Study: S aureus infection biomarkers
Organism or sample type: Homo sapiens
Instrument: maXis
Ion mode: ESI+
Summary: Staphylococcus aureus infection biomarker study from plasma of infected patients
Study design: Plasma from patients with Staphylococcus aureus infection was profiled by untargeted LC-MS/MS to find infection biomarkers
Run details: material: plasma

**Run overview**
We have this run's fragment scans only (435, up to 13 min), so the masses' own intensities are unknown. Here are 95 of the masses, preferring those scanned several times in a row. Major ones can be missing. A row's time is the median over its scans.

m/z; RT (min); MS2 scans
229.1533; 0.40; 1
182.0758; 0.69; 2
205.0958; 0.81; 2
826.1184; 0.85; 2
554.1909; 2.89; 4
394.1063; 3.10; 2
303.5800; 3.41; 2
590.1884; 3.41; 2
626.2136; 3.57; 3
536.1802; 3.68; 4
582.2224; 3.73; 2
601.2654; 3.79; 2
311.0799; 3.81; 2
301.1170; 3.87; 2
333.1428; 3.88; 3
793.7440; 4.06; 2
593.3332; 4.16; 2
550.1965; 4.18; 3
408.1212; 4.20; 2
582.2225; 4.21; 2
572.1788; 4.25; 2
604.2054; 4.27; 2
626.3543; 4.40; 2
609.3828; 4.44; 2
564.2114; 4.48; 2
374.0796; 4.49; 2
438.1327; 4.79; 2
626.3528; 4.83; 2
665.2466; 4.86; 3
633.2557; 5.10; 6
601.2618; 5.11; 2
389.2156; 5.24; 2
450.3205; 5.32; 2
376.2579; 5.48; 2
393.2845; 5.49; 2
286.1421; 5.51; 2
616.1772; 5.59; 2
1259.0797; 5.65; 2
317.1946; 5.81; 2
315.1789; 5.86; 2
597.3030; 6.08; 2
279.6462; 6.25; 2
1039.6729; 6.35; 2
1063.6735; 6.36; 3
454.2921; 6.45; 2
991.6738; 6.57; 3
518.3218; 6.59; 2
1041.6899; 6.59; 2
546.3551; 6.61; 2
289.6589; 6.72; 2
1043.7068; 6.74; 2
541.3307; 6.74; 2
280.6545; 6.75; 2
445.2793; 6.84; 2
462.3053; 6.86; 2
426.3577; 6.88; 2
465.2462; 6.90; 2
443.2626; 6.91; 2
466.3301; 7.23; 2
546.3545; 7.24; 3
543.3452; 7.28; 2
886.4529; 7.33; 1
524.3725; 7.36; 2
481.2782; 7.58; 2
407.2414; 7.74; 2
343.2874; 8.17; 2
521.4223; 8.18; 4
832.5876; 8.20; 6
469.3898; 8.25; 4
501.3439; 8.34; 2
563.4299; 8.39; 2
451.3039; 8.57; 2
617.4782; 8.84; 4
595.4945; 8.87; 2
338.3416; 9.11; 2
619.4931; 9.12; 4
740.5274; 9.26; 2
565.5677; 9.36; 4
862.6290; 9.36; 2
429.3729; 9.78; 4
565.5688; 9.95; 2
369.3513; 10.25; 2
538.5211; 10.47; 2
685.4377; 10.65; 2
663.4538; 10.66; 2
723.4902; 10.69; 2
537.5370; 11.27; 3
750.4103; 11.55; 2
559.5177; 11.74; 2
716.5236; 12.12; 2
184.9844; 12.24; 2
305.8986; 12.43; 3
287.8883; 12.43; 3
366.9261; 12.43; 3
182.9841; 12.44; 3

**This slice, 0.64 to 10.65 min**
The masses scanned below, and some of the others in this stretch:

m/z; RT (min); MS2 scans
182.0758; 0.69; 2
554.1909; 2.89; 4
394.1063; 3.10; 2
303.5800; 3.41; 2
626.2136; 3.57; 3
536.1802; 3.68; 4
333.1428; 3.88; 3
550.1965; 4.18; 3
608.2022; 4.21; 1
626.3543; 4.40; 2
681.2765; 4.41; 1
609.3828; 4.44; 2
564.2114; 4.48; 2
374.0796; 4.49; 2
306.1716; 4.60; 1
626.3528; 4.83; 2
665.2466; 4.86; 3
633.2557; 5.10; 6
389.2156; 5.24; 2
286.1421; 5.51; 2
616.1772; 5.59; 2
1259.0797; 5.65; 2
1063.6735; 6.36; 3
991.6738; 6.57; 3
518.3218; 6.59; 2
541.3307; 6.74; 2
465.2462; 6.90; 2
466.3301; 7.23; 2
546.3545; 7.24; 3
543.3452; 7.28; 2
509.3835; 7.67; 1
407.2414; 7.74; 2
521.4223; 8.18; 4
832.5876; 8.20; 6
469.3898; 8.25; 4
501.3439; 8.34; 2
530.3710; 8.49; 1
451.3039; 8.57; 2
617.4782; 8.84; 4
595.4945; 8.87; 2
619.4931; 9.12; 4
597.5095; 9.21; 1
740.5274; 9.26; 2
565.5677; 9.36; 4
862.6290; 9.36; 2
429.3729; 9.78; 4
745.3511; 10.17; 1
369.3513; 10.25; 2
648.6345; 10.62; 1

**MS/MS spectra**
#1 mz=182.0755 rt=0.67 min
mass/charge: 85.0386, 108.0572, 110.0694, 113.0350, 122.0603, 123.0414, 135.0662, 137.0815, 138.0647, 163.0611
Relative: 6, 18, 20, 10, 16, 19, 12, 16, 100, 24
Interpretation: Likely Theobromine, Cn1cnc2c1c(=O)[nH]c(=O)n2C (C7H8N4O2, [M+H]+). Estimated probability 0.83. Class: Imidazopyrimidines. What was isolated is the M+1 isotope of that ion.

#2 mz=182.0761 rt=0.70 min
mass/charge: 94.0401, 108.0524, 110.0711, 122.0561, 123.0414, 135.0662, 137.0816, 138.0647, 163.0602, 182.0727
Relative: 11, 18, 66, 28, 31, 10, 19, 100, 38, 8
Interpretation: Likely Theobromine, Cn1cnc2c1c(=O)[nH]c(=O)n2C (C7H8N4O2, [M+H]+). What was isolated is the M+1 isotope of that ion. Estimated probability 0.72.

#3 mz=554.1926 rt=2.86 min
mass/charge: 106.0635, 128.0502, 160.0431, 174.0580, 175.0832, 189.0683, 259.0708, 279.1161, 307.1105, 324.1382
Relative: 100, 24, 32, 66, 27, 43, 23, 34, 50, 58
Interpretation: No annotation.

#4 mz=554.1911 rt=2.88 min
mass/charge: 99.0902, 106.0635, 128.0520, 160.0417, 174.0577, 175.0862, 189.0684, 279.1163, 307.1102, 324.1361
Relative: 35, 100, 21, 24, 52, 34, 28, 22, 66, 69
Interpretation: Low-mass fragments fit 99.0902 C5H11N2+.

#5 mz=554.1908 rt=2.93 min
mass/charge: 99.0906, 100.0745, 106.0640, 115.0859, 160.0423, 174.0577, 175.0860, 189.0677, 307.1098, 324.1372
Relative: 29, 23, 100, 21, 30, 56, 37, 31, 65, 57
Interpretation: Low-mass fragments fit 115.0859 C5H11N2O+, 99.0906 C5H11N2+.

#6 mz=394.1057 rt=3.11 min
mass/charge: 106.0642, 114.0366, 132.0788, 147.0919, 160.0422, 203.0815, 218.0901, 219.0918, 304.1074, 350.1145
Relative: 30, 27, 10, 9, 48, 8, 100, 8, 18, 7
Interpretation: C17H20N3O6S+; most likely C17H19N3O6S as [M+H]+. No structure assigned. Estimated probability 0.83. Class: Carboxylic acids and derivatives. This scan alone may not settle the call.
Assigned peaks:
- 106.0642 C7H8N+
- 114.0366 C5H8NS+
- 132.0788 C9H10N+
- 147.0919 C9H11N2+
- 160.0422 C6H10NO2S+
- 203.0815 C11H11N2O2+
- 218.0901 C11H12N3O2+
- 350.1145 C16H20N3O4S+ loss of CO2

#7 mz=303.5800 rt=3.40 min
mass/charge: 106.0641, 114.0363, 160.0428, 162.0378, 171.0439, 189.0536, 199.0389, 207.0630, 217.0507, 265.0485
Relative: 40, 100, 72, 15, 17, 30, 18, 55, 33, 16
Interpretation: Not annotated.

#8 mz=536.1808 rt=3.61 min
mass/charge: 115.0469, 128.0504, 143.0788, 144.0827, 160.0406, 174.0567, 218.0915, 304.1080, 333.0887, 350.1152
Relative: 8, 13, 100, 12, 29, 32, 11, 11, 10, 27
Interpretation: Tentatively CCN1CCN(C(=O)NC(C(=O)NC(C(=O)O)C2NC(C(=O)O)C(C)(C)S2)c2ccccc2)C(=O)C1=O or a related isomer (C23H29N5O8S, [M+H]+). Estimated probability 0.69.
Assigned peaks:
- 174.0567 C7H12NO2S+
- 218.0915 C11H12N3O2+

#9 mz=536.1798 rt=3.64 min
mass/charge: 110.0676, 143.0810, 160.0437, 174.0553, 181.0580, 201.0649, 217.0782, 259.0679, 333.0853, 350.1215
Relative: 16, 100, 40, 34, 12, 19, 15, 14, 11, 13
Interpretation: Tentatively CCN1CCN(C(=O)NC(C(=O)NC(C(=O)O)C2NC(C(=O)O)C(C)(C)S2)c2ccccc2)C(=O)C1=O or a related isomer (C23H29N5O8S, [M+H]+). Estimated probability 0.62. Class: Carboxylic acids and derivatives.
Assigned peaks:
- 143.0810 C6H11N2O2+
- 160.0437 C6H10NO2S+
- 174.0553 C10H8NO2+

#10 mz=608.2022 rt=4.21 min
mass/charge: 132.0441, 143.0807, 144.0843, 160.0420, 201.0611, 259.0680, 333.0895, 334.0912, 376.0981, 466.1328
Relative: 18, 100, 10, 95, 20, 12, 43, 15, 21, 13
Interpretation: Ion formula probably C26H34N5O10S+. Estimated probability 0.58.
Assigned peaks:
- 132.0441 C8H6NO+
- 143.0807 C6H11N2O2+
- 160.0420 C6H10NO2S+

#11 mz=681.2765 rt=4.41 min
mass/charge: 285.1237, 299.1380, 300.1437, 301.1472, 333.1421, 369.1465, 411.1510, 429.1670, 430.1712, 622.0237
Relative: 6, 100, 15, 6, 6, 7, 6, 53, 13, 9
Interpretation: No confident match or formula.

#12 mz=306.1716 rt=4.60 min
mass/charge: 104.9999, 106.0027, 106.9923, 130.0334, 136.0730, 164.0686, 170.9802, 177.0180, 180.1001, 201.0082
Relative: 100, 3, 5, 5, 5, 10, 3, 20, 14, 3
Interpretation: Ion formula probably C14H28NO4S+. Estimated probability 0.69. Class: Carboxylic acids and derivatives.
Assigned peaks:
- 104.9999 C3H5O2S+
- 130.0334 C5H8NOS+
- 164.0686 C9H10NO2+

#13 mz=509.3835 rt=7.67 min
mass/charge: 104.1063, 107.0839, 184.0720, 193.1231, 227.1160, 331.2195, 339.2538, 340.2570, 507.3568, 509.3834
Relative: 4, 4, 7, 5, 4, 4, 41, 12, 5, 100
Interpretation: Ion formula probably C30H53O6+. Estimated probability 0.52.
Assigned peaks:
- 107.0839 C8H11+
- 193.1231 C12H17O2+
- 339.2538 C20H35O4+
- 509.3834 C30H53O6+ (precursor)

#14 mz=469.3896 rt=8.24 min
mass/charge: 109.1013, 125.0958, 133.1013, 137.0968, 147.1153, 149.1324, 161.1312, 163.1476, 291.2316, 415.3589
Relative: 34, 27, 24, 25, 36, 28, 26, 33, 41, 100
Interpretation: Ion formula probably C28H53O5+. This scan alone may not settle the call. Estimated probability 0.68.
Assigned peaks:
- 109.1013 C8H13+
- 125.0958 C8H13O+
- 133.1013 C10H13+
- 137.0968 C9H13O+
- 147.1153 C11H15+
- 149.1324 C11H17+
- 161.1312 C12H17+
- 163.1476 C12H19+
- 415.3589 C28H47O2+ loss of 3 H2O

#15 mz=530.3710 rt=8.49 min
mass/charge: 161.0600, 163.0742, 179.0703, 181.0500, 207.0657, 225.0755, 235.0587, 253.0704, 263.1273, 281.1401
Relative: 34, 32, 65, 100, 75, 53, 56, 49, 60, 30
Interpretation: Ion formula probably C28H52NO8+. Estimated probability 0.88.
Assigned peaks:
- 161.0600 C10H9O2+
- 163.0742 C10H11O2+
- 179.0703 C10H11O3+
- 181.0500 C9H9O4+
- 207.0657 C11H11O4+
- 225.0755 C11H13O5+
- 235.0587 C12H11O5+
- 253.0704 C12H13O6+
- 263.1273 C15H19O4+

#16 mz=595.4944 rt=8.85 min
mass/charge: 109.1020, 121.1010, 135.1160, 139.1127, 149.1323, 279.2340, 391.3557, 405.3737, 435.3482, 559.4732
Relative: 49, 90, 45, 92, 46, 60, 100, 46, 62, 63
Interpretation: Ion formula probably C36H67O6+. Estimated probability 0.89.
Assigned peaks:
- 109.1020 C8H13+
- 121.1010 C9H13+
- 135.1160 C10H15+
- 139.1127 C9H15O+
- 149.1323 C11H17+
- 391.3557 C26H47O2+
- 405.3737 C27H49O2+
- 435.3482 C27H47O4+
- 559.4732 C36H63O4+ loss of 2 H2O
Candidates for C36H66O6 [M+H]+, with the chance of each:
- 13,24-dioxohexatriacontanedioic acid, O=C(O)CCCCCCCCCCCC(=O)CCCCCCCCCCC(=O)CCCCCCCCCCCC(=O)O, p=0.04
- CCCCCCC(O)CC=CCCCCCCC(C(=O)O)C(=CCCCCCCCCO)CCCCCCCC(=O)O, p=0.03
- something else, p=0.93

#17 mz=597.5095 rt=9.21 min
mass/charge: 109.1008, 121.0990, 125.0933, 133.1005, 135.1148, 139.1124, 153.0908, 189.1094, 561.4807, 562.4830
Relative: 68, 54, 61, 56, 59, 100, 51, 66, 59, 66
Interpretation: C36H69O6+; most likely C36H68O6 as [M+H]+. No structure assigned. This scan alone may not settle the call. Estimated probability 0.84.
Assigned peaks:
- 109.1008 C8H13+
- 121.0990 C9H13+
- 133.1005 C10H13+
- 135.1148 C10H15+
- 139.1124 C9H15O+
- 153.0908 C9H13O2+
- 189.1094 C9H17O4+
- 561.4807 C36H65O4+ loss of 2 H2O

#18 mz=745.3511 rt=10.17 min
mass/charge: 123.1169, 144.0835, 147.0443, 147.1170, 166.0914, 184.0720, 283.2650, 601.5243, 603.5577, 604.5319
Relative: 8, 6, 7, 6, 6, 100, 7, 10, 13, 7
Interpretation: Low-mass fragments fit 123.1169 C9H15+.

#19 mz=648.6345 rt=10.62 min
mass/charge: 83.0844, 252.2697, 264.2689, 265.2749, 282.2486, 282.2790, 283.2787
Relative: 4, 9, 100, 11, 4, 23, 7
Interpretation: A weak lead: Cer 42:2;O2, C42H81NO3, [M+H]+. Estimated probability 0.61.
Assigned peaks:
- 83.0844 C6H11+
- 252.2697 C17H34N+
- 264.2689 C18H34N+
- 282.2790 C18H36NO+

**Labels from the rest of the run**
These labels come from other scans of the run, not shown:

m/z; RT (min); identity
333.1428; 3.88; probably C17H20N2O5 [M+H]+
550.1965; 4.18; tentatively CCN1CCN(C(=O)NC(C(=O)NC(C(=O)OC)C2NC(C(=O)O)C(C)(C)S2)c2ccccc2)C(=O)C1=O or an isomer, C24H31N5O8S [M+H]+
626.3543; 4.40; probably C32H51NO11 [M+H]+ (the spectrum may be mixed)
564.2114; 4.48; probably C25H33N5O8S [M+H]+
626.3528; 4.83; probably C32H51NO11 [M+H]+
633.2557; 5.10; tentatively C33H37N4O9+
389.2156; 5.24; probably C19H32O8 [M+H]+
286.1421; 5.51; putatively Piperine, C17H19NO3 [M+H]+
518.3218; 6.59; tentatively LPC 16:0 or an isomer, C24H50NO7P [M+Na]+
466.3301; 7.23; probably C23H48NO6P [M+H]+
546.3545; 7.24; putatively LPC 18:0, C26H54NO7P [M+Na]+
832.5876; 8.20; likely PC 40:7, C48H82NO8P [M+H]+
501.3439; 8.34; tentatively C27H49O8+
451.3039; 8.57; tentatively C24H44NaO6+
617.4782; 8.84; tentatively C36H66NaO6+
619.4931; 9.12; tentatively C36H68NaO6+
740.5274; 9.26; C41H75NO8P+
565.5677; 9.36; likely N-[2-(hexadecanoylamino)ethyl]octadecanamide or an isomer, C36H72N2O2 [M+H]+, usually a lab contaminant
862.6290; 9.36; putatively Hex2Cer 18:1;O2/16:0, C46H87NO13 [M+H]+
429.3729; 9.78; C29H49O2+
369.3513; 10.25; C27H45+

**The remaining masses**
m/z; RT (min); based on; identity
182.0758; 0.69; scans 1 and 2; perhaps an isotope peak of C7H9N4O2+
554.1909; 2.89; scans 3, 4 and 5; no label
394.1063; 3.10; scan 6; probably C17H19N3O6S [M+H]+
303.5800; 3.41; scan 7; no label
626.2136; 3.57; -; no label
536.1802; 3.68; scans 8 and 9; tentatively CCN1CCN(C(=O)NC(C(=O)NC(C(=O)O)C2NC(C(=O)O)C(C)(C)S2)c2ccccc2)C(=O)C1=O or an isomer, C23H29N5O8S [M+H]+
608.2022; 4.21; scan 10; tentatively C26H34N5O10S+
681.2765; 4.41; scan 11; no label
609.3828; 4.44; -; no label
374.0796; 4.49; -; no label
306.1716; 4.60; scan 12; tentatively C14H28NO4S+
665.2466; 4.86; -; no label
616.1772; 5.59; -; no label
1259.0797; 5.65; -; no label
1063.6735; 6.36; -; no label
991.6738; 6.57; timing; probably [2M+H]+ of the molecule that gives 518.3218 (tentatively LPC 16:0 or an isomer)
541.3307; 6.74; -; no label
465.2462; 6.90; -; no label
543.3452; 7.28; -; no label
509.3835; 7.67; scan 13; tentatively C30H53O6+
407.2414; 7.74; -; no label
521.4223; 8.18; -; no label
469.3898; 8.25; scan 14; tentatively C28H53O5+
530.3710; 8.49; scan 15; tentatively C28H52NO8+
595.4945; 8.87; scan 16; tentatively C36H67O6+
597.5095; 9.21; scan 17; probably C36H68O6 [M+H]+
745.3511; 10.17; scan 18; no label
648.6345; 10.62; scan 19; tentatively Cer 42:2;O2, C42H81NO3 [M+H]+

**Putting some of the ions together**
- At 6.59 min, 2 masses probably come from one molecule, tentatively LPC 16:0 or an isomer (C24H50NO7P): 518.3218 [M+Na]+ and 991.6738 [2M+H]+.